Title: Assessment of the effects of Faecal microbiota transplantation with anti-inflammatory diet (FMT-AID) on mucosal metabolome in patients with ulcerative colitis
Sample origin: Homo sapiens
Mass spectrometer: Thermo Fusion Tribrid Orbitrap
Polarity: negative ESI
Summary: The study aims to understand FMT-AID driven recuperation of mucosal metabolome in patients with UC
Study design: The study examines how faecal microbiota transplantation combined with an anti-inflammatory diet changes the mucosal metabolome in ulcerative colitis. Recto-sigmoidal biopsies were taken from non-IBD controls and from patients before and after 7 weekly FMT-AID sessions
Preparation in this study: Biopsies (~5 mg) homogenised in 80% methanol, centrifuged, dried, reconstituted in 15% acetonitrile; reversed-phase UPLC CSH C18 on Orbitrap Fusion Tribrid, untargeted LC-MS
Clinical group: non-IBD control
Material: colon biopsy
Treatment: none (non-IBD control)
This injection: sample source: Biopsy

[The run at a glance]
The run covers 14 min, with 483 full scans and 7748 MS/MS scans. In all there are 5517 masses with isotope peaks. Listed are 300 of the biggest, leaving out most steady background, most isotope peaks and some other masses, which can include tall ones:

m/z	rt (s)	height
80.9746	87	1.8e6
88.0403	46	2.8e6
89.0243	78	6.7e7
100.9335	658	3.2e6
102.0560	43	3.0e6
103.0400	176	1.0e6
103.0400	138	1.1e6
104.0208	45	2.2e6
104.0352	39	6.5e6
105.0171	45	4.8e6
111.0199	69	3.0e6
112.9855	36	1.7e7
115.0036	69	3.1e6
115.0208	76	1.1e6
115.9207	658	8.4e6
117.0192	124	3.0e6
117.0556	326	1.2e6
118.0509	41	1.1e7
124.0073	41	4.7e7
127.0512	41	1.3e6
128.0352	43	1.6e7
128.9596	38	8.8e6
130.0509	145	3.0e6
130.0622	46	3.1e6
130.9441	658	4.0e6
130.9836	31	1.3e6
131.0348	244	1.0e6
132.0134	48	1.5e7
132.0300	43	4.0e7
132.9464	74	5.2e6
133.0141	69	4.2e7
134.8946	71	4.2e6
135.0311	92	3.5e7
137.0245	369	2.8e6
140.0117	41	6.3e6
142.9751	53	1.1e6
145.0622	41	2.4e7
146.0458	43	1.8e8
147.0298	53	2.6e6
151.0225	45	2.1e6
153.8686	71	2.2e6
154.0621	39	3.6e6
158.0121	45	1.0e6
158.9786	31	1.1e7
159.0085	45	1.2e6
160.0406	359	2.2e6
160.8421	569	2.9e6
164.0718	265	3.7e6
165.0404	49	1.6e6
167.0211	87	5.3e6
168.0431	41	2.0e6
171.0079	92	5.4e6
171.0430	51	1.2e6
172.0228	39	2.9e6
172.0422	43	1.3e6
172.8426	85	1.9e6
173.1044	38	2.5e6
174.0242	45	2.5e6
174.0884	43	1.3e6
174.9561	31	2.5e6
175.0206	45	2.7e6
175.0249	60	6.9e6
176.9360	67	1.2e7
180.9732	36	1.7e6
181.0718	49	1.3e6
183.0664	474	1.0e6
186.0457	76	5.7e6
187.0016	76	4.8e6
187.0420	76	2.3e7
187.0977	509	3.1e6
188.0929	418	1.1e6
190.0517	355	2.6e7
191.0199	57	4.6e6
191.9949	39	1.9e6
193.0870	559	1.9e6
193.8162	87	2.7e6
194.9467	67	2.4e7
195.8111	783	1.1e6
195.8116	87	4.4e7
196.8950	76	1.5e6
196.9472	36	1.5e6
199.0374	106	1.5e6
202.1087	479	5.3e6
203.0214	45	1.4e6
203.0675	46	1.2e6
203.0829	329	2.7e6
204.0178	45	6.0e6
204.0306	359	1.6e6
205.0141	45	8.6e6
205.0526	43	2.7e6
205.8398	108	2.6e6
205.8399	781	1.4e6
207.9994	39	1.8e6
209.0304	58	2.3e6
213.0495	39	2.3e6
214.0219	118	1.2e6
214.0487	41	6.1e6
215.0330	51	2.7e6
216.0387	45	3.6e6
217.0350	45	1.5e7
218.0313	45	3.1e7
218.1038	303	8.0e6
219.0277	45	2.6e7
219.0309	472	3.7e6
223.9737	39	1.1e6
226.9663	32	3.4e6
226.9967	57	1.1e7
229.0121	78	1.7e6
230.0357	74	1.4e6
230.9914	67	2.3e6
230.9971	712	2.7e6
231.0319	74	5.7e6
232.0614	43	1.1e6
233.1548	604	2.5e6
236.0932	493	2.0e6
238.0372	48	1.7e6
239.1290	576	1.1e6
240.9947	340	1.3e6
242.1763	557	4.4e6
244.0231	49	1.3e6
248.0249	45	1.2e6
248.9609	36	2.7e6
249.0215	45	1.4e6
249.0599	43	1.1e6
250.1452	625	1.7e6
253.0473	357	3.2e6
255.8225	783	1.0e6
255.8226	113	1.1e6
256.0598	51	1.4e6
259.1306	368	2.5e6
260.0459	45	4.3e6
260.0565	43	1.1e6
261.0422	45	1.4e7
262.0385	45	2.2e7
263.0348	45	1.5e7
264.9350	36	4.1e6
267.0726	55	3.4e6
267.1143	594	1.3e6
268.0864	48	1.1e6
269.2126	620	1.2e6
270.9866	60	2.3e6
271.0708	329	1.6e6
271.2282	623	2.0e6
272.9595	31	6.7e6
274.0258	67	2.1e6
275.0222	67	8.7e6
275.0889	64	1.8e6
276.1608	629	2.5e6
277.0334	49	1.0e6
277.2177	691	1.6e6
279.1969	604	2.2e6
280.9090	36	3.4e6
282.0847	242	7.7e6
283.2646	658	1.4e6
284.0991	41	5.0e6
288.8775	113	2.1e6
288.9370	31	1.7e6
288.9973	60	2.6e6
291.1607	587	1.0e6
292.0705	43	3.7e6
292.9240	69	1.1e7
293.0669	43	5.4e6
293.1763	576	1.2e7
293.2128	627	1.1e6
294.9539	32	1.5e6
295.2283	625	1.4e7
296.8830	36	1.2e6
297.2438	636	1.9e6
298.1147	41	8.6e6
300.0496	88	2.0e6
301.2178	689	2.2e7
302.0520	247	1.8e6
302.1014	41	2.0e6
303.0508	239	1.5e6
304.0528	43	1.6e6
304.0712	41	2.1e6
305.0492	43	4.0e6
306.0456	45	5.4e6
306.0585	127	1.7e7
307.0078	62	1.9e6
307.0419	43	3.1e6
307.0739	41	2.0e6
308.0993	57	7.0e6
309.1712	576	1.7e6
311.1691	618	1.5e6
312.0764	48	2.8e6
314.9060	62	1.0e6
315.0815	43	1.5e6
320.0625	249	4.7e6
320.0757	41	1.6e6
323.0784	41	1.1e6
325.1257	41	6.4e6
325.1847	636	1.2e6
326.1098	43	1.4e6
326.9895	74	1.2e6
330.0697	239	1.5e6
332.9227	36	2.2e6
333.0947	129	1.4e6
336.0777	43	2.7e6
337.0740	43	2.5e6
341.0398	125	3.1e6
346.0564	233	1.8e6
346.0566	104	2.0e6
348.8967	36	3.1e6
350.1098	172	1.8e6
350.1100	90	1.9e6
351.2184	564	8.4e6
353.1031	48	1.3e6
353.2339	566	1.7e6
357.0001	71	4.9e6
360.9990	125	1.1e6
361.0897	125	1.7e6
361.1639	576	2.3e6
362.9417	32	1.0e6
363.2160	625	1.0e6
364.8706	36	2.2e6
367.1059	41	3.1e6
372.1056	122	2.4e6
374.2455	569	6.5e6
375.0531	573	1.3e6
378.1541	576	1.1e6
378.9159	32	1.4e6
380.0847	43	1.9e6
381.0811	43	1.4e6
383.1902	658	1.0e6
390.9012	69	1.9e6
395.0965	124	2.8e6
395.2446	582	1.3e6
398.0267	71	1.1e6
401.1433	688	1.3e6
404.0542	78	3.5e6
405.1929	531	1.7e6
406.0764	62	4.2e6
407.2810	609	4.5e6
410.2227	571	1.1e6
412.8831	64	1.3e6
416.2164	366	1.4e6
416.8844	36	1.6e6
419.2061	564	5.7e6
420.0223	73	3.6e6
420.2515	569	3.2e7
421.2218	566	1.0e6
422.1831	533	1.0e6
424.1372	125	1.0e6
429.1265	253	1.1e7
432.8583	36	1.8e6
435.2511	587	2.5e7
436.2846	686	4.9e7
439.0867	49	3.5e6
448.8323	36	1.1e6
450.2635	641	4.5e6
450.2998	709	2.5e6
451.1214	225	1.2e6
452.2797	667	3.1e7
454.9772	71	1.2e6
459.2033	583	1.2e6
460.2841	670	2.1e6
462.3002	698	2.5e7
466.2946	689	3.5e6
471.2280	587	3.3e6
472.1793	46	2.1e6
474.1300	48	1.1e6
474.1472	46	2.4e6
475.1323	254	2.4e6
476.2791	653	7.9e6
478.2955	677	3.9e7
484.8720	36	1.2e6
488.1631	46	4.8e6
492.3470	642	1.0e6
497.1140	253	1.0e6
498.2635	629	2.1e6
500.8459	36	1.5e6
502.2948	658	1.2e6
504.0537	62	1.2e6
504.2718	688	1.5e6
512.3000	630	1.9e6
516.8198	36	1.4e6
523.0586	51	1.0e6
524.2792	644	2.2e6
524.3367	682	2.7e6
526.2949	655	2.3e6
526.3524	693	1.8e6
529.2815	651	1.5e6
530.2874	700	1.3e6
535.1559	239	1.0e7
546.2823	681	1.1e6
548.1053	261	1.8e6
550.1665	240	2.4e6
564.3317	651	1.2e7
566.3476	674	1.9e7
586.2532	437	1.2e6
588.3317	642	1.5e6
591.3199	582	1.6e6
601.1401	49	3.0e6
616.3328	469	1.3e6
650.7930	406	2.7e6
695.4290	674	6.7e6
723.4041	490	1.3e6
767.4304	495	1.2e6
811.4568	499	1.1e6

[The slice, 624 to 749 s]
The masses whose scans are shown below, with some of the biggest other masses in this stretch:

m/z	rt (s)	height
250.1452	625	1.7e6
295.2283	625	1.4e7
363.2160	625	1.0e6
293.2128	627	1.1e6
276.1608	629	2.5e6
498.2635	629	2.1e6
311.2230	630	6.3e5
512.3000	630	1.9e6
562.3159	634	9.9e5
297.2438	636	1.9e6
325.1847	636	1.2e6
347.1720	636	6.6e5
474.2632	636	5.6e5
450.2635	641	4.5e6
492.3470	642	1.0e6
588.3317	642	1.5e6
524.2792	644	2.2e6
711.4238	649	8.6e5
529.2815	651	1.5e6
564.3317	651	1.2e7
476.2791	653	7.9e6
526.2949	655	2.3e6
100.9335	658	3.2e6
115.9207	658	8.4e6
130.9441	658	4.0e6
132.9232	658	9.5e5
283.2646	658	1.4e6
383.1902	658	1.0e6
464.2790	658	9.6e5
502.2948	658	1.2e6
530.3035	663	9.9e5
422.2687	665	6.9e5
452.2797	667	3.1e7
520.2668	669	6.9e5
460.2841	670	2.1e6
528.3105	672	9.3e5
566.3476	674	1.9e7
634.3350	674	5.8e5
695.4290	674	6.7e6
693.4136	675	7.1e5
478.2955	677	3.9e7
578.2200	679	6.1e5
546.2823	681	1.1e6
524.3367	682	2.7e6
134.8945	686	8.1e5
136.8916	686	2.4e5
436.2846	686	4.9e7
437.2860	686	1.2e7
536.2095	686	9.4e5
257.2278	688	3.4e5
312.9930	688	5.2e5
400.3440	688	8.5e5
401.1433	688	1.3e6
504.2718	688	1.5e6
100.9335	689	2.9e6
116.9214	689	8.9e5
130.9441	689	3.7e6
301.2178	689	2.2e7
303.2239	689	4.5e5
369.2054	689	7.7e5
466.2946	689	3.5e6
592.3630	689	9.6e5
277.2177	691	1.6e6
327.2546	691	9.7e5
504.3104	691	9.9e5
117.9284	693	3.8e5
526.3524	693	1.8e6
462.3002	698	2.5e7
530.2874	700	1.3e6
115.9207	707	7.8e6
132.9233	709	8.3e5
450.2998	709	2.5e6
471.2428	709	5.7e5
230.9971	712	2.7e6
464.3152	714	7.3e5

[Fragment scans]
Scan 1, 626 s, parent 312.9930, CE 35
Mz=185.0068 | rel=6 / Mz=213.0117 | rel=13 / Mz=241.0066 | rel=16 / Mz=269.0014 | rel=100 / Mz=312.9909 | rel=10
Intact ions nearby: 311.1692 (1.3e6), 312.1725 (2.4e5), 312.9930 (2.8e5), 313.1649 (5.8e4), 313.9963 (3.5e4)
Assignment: Ion C14H5N2O5S-, likely [M-H]- of C14H6N2O5S; structure open.

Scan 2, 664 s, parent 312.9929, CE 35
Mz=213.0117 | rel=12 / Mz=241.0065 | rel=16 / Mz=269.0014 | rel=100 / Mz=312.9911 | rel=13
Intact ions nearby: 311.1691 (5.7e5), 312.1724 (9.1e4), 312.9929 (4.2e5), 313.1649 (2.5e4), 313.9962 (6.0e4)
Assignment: Ion C14H5N2O5S-, likely [M-H]- of C14H6N2O5S; structure open.

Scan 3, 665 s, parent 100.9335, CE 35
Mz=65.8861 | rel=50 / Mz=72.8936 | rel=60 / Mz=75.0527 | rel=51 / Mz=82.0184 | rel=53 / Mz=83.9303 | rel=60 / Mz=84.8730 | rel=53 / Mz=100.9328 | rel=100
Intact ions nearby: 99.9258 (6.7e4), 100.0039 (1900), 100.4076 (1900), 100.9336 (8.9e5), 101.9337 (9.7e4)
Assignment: Likely inorganic or metal-containing ion.

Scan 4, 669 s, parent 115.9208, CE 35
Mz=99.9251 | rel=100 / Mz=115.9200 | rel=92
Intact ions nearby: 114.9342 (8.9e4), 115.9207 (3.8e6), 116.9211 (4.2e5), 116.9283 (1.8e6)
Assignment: Likely inorganic or metal-containing ion. A better scan would help confirm this.

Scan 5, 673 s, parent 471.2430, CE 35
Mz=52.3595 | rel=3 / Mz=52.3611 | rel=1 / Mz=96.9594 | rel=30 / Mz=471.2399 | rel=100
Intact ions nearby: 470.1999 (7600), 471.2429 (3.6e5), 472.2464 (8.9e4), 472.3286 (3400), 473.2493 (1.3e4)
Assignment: Ion C24H39O7S-, likely [M-H]- of C24H40O7S; structure open. Likely class: Steroids and steroid derivatives. A better scan would help confirm this.
Structure candidates for C24H40O7S [M-H]-, most likely first:
  13% 3-Ketopetromyzonol sulfate, CC(CCCOS(=O)(=O)O)C1CCC2C3C(O)CC4CC(=O)CCC4(C)C3CC(O)C12C
  4% deoxycholic acid 12-sulfate, CC(CCC(=O)O)C1CCC2C3CCC4CC(O)CCC4(C)C3CC(OS(=O)(=O)O)C12C
  4% Chenodeoxycholic acid sulfate, CC(CCC(=O)O)C1CCC2C3C(OS(=O)(=O)O)CC4CC(O)CCC4(C)C3CCC12C
  4% Ursodeoxycholic acid 3-sulfate, CC(CCC(=O)O)C1CCC2C3C(O)CC4CC(OS(=O)(=O)O)CCC4(C)C3CCC12C
  3% deoxycholic acid sulfate, CC(CCC(=O)OS(=O)(=O)O)C1CCC2C3C(O)CC4CCCCC4(C)C3CC(O)C12C
  72% none of these
Peak assignments:
  471.2399 = C24H39O7S- precursor
  96.9594 = HO4S-

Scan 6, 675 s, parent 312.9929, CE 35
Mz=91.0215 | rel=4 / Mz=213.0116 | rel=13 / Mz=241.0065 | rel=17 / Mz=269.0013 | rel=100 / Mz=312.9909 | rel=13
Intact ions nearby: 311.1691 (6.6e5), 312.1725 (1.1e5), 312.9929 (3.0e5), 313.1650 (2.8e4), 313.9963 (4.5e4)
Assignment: Ion C14H5N2O5S-, likely [M-H]- of C14H6N2O5S; structure open.

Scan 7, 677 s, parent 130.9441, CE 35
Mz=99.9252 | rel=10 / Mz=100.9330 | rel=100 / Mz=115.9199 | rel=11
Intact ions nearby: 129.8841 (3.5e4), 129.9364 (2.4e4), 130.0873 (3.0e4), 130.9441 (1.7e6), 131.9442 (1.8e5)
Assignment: Likely inorganic or metal-containing ion.

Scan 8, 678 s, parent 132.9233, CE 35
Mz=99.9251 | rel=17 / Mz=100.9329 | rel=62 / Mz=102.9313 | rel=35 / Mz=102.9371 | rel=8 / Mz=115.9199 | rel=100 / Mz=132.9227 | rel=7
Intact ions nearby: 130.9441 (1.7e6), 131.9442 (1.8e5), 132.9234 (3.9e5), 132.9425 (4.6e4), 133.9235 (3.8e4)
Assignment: Likely inorganic or metal-containing ion.

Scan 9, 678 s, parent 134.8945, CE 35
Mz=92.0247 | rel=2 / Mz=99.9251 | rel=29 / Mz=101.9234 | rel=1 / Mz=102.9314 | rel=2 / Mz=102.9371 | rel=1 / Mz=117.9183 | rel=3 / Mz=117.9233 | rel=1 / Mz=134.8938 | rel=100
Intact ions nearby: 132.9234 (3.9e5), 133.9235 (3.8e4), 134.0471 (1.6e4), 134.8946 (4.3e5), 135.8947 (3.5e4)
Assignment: Likely inorganic or metal-containing ion.

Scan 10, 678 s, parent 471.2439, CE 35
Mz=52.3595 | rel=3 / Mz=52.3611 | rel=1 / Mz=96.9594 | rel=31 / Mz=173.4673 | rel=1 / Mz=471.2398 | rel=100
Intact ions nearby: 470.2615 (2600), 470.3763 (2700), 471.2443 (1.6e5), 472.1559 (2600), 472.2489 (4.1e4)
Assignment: Ion C24H39O7S-, likely [M-H]- of C24H40O7S; structure open. Likely class: Steroids and steroid derivatives. A better scan would help confirm this.
Structure candidates for C24H40O7S [M-H]-, most likely first:
  13% 3-Ketopetromyzonol sulfate, CC(CCCOS(=O)(=O)O)C1CCC2C3C(O)CC4CC(=O)CCC4(C)C3CC(O)C12C
  4% deoxycholic acid 12-sulfate, CC(CCC(=O)O)C1CCC2C3CCC4CC(O)CCC4(C)C3CC(OS(=O)(=O)O)C12C
  4% Chenodeoxycholic acid sulfate, CC(CCC(=O)O)C1CCC2C3C(OS(=O)(=O)O)CC4CC(O)CCC4(C)C3CCC12C
  4% Ursodeoxycholic acid 3-sulfate, CC(CCC(=O)O)C1CCC2C3C(O)CC4CC(OS(=O)(=O)O)CCC4(C)C3CCC12C
  3% deoxycholic acid sulfate, CC(CCC(=O)OS(=O)(=O)O)C1CCC2C3C(O)CC4CCCCC4(C)C3CC(O)C12C
  72% none of these
Peak assignments:
  471.2398 = C24H39O7S- precursor
  96.9594 = HO4S-

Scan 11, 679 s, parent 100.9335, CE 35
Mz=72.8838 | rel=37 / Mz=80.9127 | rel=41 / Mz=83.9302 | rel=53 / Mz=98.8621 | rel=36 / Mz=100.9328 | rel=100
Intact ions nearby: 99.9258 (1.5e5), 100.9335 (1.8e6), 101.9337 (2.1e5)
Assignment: Likely inorganic or metal-containing ion.

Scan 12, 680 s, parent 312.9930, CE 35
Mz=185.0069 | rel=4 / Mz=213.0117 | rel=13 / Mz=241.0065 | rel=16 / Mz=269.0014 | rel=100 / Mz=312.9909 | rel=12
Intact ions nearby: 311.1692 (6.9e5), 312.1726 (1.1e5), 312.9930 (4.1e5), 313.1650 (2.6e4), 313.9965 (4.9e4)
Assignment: Ion C14H5N2O5S-, likely [M-H]- of C14H6N2O5S; structure open.

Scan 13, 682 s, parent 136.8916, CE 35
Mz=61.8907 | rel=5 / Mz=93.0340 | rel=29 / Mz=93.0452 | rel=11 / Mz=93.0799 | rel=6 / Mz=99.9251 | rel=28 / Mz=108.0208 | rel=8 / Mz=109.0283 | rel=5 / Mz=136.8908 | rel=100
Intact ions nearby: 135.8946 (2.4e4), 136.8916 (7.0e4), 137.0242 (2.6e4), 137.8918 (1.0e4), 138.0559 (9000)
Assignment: Likely inorganic or metal-containing ion. A better scan would help confirm this.

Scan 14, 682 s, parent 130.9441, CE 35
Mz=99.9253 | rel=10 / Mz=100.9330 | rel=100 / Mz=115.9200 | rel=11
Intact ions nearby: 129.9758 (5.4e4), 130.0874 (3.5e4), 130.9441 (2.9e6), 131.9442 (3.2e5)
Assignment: Likely inorganic or metal-containing ion.

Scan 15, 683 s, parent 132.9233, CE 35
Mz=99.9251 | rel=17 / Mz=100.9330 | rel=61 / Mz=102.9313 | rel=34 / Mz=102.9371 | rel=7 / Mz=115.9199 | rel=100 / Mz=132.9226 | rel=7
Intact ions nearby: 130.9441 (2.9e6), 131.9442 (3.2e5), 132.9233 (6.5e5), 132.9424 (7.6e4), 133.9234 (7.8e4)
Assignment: Likely inorganic or metal-containing ion.

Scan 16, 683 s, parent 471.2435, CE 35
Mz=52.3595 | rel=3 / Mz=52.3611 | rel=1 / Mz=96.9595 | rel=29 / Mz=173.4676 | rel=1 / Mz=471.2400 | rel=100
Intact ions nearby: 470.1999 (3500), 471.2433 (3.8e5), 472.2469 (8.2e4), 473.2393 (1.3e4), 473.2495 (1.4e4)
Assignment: Ion C24H39O7S-, likely [M-H]- of C24H40O7S; structure open. Likely class: Steroids and steroid derivatives. A better scan would help confirm this.
Structure candidates for C24H40O7S [M-H]-, most likely first:
  13% 3-Ketopetromyzonol sulfate, CC(CCCOS(=O)(=O)O)C1CCC2C3C(O)CC4CC(=O)CCC4(C)C3CC(O)C12C
  4% deoxycholic acid 12-sulfate, CC(CCC(=O)O)C1CCC2C3CCC4CC(O)CCC4(C)C3CC(OS(=O)(=O)O)C12C
  4% Chenodeoxycholic acid sulfate, CC(CCC(=O)O)C1CCC2C3C(OS(=O)(=O)O)CC4CC(O)CCC4(C)C3CCC12C
  4% Ursodeoxycholic acid 3-sulfate, CC(CCC(=O)O)C1CCC2C3C(O)CC4CC(OS(=O)(=O)O)CCC4(C)C3CCC12C
  3% deoxycholic acid sulfate, CC(CCC(=O)OS(=O)(=O)O)C1CCC2C3C(O)CC4CCCCC4(C)C3CC(O)C12C
  72% none of these
Peak assignments:
  471.2400 = C24H39O7S- precursor
  96.9595 = HO4S-

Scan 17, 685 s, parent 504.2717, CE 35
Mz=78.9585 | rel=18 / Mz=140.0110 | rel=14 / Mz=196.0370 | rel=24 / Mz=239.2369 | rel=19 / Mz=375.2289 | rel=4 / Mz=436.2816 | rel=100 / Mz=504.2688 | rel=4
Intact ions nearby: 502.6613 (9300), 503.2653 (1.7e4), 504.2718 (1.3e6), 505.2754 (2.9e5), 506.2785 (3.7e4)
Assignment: Probably LPE O-16:1, C21H44NO6P, as [M-H+HCOONa]-. Another ion of the same compound would help confirm this.
Peak assignments:
  504.2688 = C22H44NNaO8P- precursor
  436.2816 = C21H43NO6P- (CHNaO2 lost)
  239.2369 = C16H31O-
  78.9585 = O3P-

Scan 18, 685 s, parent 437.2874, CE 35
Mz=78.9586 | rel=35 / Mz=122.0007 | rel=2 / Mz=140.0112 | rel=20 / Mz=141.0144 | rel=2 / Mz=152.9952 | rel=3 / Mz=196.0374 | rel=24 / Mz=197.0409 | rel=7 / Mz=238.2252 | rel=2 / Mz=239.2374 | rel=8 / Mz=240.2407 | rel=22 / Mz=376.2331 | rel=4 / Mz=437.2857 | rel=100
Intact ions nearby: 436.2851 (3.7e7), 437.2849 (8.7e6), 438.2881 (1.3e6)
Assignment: Ion formula C21H43NO6P-; adduct and structure open. Likely class: Glycerophospholipids. What was isolated is the M+1 isotope of that ion.

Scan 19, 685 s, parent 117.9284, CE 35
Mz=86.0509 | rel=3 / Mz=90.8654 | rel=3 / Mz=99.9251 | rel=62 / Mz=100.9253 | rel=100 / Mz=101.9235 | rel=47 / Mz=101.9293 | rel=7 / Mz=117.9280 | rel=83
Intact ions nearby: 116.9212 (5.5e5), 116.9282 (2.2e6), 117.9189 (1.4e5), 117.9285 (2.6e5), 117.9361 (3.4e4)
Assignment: Likely inorganic or metal-containing ion. A better scan would help confirm this.

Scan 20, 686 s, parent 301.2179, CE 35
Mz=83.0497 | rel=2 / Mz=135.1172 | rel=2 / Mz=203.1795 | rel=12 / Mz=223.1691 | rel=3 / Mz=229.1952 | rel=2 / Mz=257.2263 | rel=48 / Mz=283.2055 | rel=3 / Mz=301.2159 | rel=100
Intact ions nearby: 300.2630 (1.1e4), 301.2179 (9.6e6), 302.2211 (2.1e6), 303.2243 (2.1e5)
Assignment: C20H30O2, [M-H]-: FA 20:5 or an isomer (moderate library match). (fatty acid).
Peak assignments:
  301.2159 = C20H29O2- precursor
  283.2055 = C20H27O- (H2O lost)
  257.2263 = C19H29- (CO2 lost)
  203.1795 = C15H23- (C5H6O2 lost)
  83.0497 = C5H7O-

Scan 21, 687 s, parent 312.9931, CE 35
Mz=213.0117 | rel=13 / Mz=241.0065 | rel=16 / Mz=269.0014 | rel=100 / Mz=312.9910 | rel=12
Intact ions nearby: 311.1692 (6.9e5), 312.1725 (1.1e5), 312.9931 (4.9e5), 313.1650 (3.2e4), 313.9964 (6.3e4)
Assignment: Ion C14H5N2O5S-, likely [M-H]- of C14H6N2O5S; structure open.

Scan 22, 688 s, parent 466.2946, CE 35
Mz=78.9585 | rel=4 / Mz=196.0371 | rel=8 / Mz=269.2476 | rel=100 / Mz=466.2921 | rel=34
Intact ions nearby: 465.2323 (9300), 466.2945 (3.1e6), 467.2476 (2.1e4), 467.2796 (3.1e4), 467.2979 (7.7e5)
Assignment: Fragments are those of a lysophosphatidylethanolamine. Mass fits LPE 17:0, C22H46NO7P, as [M-H]-.
Peak assignments:
  466.2921 = C22H45NO7P- precursor
  269.2476 = C17H33O2- (C5H12NO5P lost)
  196.0371 = C5H11NO5P-

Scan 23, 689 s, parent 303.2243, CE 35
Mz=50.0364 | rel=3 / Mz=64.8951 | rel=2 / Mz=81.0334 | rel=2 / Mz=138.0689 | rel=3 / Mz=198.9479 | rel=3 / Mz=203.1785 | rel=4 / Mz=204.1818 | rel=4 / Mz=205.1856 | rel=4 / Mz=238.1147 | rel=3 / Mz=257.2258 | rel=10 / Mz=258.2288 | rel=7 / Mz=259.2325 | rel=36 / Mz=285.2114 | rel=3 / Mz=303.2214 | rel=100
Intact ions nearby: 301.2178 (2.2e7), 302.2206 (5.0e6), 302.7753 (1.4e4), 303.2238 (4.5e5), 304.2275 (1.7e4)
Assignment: Tentative composition C20H29O2-. What was isolated is the M+2 isotope of that ion.

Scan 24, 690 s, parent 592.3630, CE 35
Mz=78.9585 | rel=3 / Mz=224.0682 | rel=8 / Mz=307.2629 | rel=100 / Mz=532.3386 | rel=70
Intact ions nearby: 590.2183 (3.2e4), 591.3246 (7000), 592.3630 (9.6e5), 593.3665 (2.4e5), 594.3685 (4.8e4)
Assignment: Lipid: LPC 20:2 (C28H54NO7P, [M+HCOO]-).
Peak assignments:
  532.3386 = C27H51NO7P- (C2H4O2 lost)
  307.2629 = C20H35O2-
  224.0682 = C7H15NO5P-

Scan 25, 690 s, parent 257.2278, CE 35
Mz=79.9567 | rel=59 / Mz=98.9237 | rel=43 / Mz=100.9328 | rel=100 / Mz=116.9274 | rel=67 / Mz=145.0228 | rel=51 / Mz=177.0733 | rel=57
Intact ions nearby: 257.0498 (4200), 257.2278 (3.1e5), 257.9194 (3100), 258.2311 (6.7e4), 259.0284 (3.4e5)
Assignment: Ion formula C19H29-; adduct and structure open. Possibly formed in the source. Some main peaks are unassigned, so the spectrum may be mixed.

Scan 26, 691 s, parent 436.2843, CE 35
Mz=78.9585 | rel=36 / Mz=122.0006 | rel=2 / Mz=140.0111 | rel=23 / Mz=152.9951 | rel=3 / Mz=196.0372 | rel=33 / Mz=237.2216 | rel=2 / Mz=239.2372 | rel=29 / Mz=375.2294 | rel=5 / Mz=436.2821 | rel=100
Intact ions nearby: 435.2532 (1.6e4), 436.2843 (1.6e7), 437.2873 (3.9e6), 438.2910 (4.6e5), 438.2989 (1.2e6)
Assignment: Elutes with scan 17, and together they fit one molecule, C21H44NO6P, as [M-H+HCOONa]- there and [M-H]- here. That would make the ion C21H43NO6P-.
Peak assignments:
  436.2821 = C21H43NO6P- precursor
  375.2294 = C19H36O5P- (C2H7NO lost)
  239.2372 = C16H31O- (C5H12NO5P lost)
  237.2216 = C16H29O- (C5H14NO5P lost)
  196.0372 = C5H11NO5P-
  152.9951 = C3H6O5P-
  140.0111 = C2H7NO4P-
  122.0006 = C2H5NO3P-
  78.9585 = O3P-

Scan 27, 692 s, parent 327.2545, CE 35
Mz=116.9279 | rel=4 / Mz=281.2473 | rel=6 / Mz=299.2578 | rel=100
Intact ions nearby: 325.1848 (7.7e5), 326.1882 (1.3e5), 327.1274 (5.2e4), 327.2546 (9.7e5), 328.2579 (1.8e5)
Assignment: Ion formula C19H35O4-; adduct and structure open. Likely class: Fatty Acyls.
Peak assignments:
  299.2578 = C18H35O3- (CO lost)
  281.2473 = C18H33O2- (CH2O2 lost)

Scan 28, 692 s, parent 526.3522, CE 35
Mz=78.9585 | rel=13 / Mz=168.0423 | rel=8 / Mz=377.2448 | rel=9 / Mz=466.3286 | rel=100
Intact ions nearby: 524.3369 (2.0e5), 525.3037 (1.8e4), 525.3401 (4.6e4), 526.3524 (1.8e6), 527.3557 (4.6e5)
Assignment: Ion formula C25H53NO8P-; adduct and structure open. Likely class: Glycerophospholipids.
Peak assignments:
  466.3286 = C23H49NO6P- (C2H4O2 lost)
  377.2448 = C19H38O5P- (C6H15NO3 lost)
  168.0423 = C4H11NO4P-
  78.9585 = O3P-

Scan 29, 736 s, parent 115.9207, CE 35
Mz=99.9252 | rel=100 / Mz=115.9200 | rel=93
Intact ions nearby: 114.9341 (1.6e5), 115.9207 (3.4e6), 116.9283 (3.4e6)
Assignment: Likely inorganic or metal-containing ion. A better scan would help confirm this.

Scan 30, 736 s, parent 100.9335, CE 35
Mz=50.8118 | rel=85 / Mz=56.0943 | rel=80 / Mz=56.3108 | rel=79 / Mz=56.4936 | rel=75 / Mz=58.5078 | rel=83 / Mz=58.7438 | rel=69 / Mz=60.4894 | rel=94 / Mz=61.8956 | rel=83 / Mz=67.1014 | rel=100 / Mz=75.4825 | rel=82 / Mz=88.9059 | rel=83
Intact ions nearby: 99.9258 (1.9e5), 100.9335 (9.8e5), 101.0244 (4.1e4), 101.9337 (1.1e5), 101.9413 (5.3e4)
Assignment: Likely inorganic or metal-containing ion. A better scan would help confirm this.

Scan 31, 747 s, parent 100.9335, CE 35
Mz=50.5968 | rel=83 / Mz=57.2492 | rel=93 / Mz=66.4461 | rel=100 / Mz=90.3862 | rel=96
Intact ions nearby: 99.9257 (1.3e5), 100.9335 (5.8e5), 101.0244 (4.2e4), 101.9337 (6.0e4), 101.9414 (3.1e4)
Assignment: Likely inorganic or metal-containing ion. A better scan would help confirm this.

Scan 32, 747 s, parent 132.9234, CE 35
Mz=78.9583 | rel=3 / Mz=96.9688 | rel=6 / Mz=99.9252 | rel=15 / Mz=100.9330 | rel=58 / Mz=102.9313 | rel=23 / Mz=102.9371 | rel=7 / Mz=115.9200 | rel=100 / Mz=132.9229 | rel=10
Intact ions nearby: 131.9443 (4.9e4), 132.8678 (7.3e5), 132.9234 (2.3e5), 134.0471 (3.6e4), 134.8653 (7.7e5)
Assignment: Likely inorganic or metal-containing ion. The spectrum may be mixed.

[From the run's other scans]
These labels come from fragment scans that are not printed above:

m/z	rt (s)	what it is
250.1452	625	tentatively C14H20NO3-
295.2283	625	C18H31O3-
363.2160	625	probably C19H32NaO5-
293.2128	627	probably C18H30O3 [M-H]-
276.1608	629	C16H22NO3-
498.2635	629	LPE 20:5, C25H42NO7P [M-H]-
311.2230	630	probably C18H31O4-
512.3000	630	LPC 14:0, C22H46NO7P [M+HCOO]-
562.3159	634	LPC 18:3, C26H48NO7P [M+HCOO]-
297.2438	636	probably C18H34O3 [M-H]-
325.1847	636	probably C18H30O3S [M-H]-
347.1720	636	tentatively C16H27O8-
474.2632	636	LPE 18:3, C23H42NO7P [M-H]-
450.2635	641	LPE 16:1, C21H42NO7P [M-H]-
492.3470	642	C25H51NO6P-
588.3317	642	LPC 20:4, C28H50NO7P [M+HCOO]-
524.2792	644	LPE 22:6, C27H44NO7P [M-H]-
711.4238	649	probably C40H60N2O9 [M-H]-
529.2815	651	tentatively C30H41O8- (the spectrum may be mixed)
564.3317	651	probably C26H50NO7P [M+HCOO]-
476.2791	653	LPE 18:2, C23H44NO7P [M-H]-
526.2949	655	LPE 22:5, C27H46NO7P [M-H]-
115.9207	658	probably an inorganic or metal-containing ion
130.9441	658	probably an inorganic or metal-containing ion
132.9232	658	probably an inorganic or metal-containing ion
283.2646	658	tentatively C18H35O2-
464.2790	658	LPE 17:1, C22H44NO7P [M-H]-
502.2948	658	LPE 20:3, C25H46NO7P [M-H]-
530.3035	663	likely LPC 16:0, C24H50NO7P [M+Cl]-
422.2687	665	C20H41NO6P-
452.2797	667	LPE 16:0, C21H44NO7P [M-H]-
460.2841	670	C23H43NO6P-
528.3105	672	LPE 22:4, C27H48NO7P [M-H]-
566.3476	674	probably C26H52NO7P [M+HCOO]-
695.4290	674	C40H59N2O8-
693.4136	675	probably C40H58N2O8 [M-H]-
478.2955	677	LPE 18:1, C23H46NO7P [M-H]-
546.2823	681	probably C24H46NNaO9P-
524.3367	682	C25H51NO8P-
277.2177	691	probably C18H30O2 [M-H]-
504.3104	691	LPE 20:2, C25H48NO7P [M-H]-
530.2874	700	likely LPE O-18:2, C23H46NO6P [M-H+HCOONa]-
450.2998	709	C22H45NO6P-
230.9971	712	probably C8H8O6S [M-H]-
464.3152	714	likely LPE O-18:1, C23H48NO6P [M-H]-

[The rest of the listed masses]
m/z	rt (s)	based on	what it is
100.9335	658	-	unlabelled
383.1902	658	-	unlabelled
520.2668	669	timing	probably [M-H+HCOONa]- of the molecule that gives 452.2797 (LPE 16:0)
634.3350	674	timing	probably [M+HCOO+HCOONa]- of the molecule that gives 566.3476 (C26H52NO7P)
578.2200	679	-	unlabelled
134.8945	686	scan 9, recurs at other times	probably an inorganic or metal-containing ion (perhaps background, or a peak's tail)
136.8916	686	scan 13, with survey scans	probably an isotope peak of 134.8945
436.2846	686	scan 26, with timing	probably [M-H]- of the molecule that gives 504.2718 (likely LPE O-16:1)
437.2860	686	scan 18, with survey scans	probably an isotope peak of 436.2846
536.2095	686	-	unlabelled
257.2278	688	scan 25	probably C19H29- (the spectrum may be mixed)
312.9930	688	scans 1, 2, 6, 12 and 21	probably C14H6N2O5S [M-H]-
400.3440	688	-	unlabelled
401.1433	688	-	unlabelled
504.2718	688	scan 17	likely LPE O-16:1, C21H44NO6P [M-H+HCOONa]-
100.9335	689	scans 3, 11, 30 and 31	probably an inorganic or metal-containing ion
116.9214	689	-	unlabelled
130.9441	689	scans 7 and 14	probably an inorganic or metal-containing ion
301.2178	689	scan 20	tentatively FA 20:5 or an isomer, C20H30O2 [M-H]-
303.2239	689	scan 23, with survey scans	probably an isotope peak of 301.2178
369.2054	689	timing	probably [M-H+HCOONa]- of the molecule that gives 301.2178 (tentatively FA 20:5 or an isomer)
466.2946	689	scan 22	LPE 17:0, C22H46NO7P [M-H]-
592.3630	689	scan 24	LPC 20:2, C28H54NO7P [M+HCOO]-
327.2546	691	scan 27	C19H35O4-
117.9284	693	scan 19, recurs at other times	probably an inorganic or metal-containing ion (perhaps background, or a peak's tail)
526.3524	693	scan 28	C25H53NO8P-
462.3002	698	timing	probably [M-H]- of the molecule that gives 530.2874 (likely LPE O-18:2)
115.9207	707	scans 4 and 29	probably an inorganic or metal-containing ion
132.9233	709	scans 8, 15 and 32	probably an inorganic or metal-containing ion
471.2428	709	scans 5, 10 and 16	probably C24H40O7S [M-H]-

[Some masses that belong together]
- At 667 s, 2 masses probably come from one molecule, LPE 16:0 (C21H44NO7P): 452.2797 [M-H]- and 520.2668 [M-H+HCOONa]-.
- At 674 s, 2 masses probably come from one molecule, C26H52NO7P: 566.3476 [M+HCOO]- and 634.3350 [M+HCOO+HCOONa]-.
- At 688 s, 2 masses probably come from one molecule, likely LPE O-16:1 (C21H44NO6P): 504.2718 [M-H+HCOONa]- and 436.2846 [M-H]-.
- At 689 s, 2 masses probably come from one molecule, tentatively FA 20:5 or an isomer (C20H30O2): 301.2178 [M-H]- and 369.2054 [M-H+HCOONa]-.
- At 700 s, 2 masses probably come from one molecule, likely LPE O-18:2 (C23H46NO6P): 530.2874 [M-H+HCOONa]- and 462.3002 [M-H]-.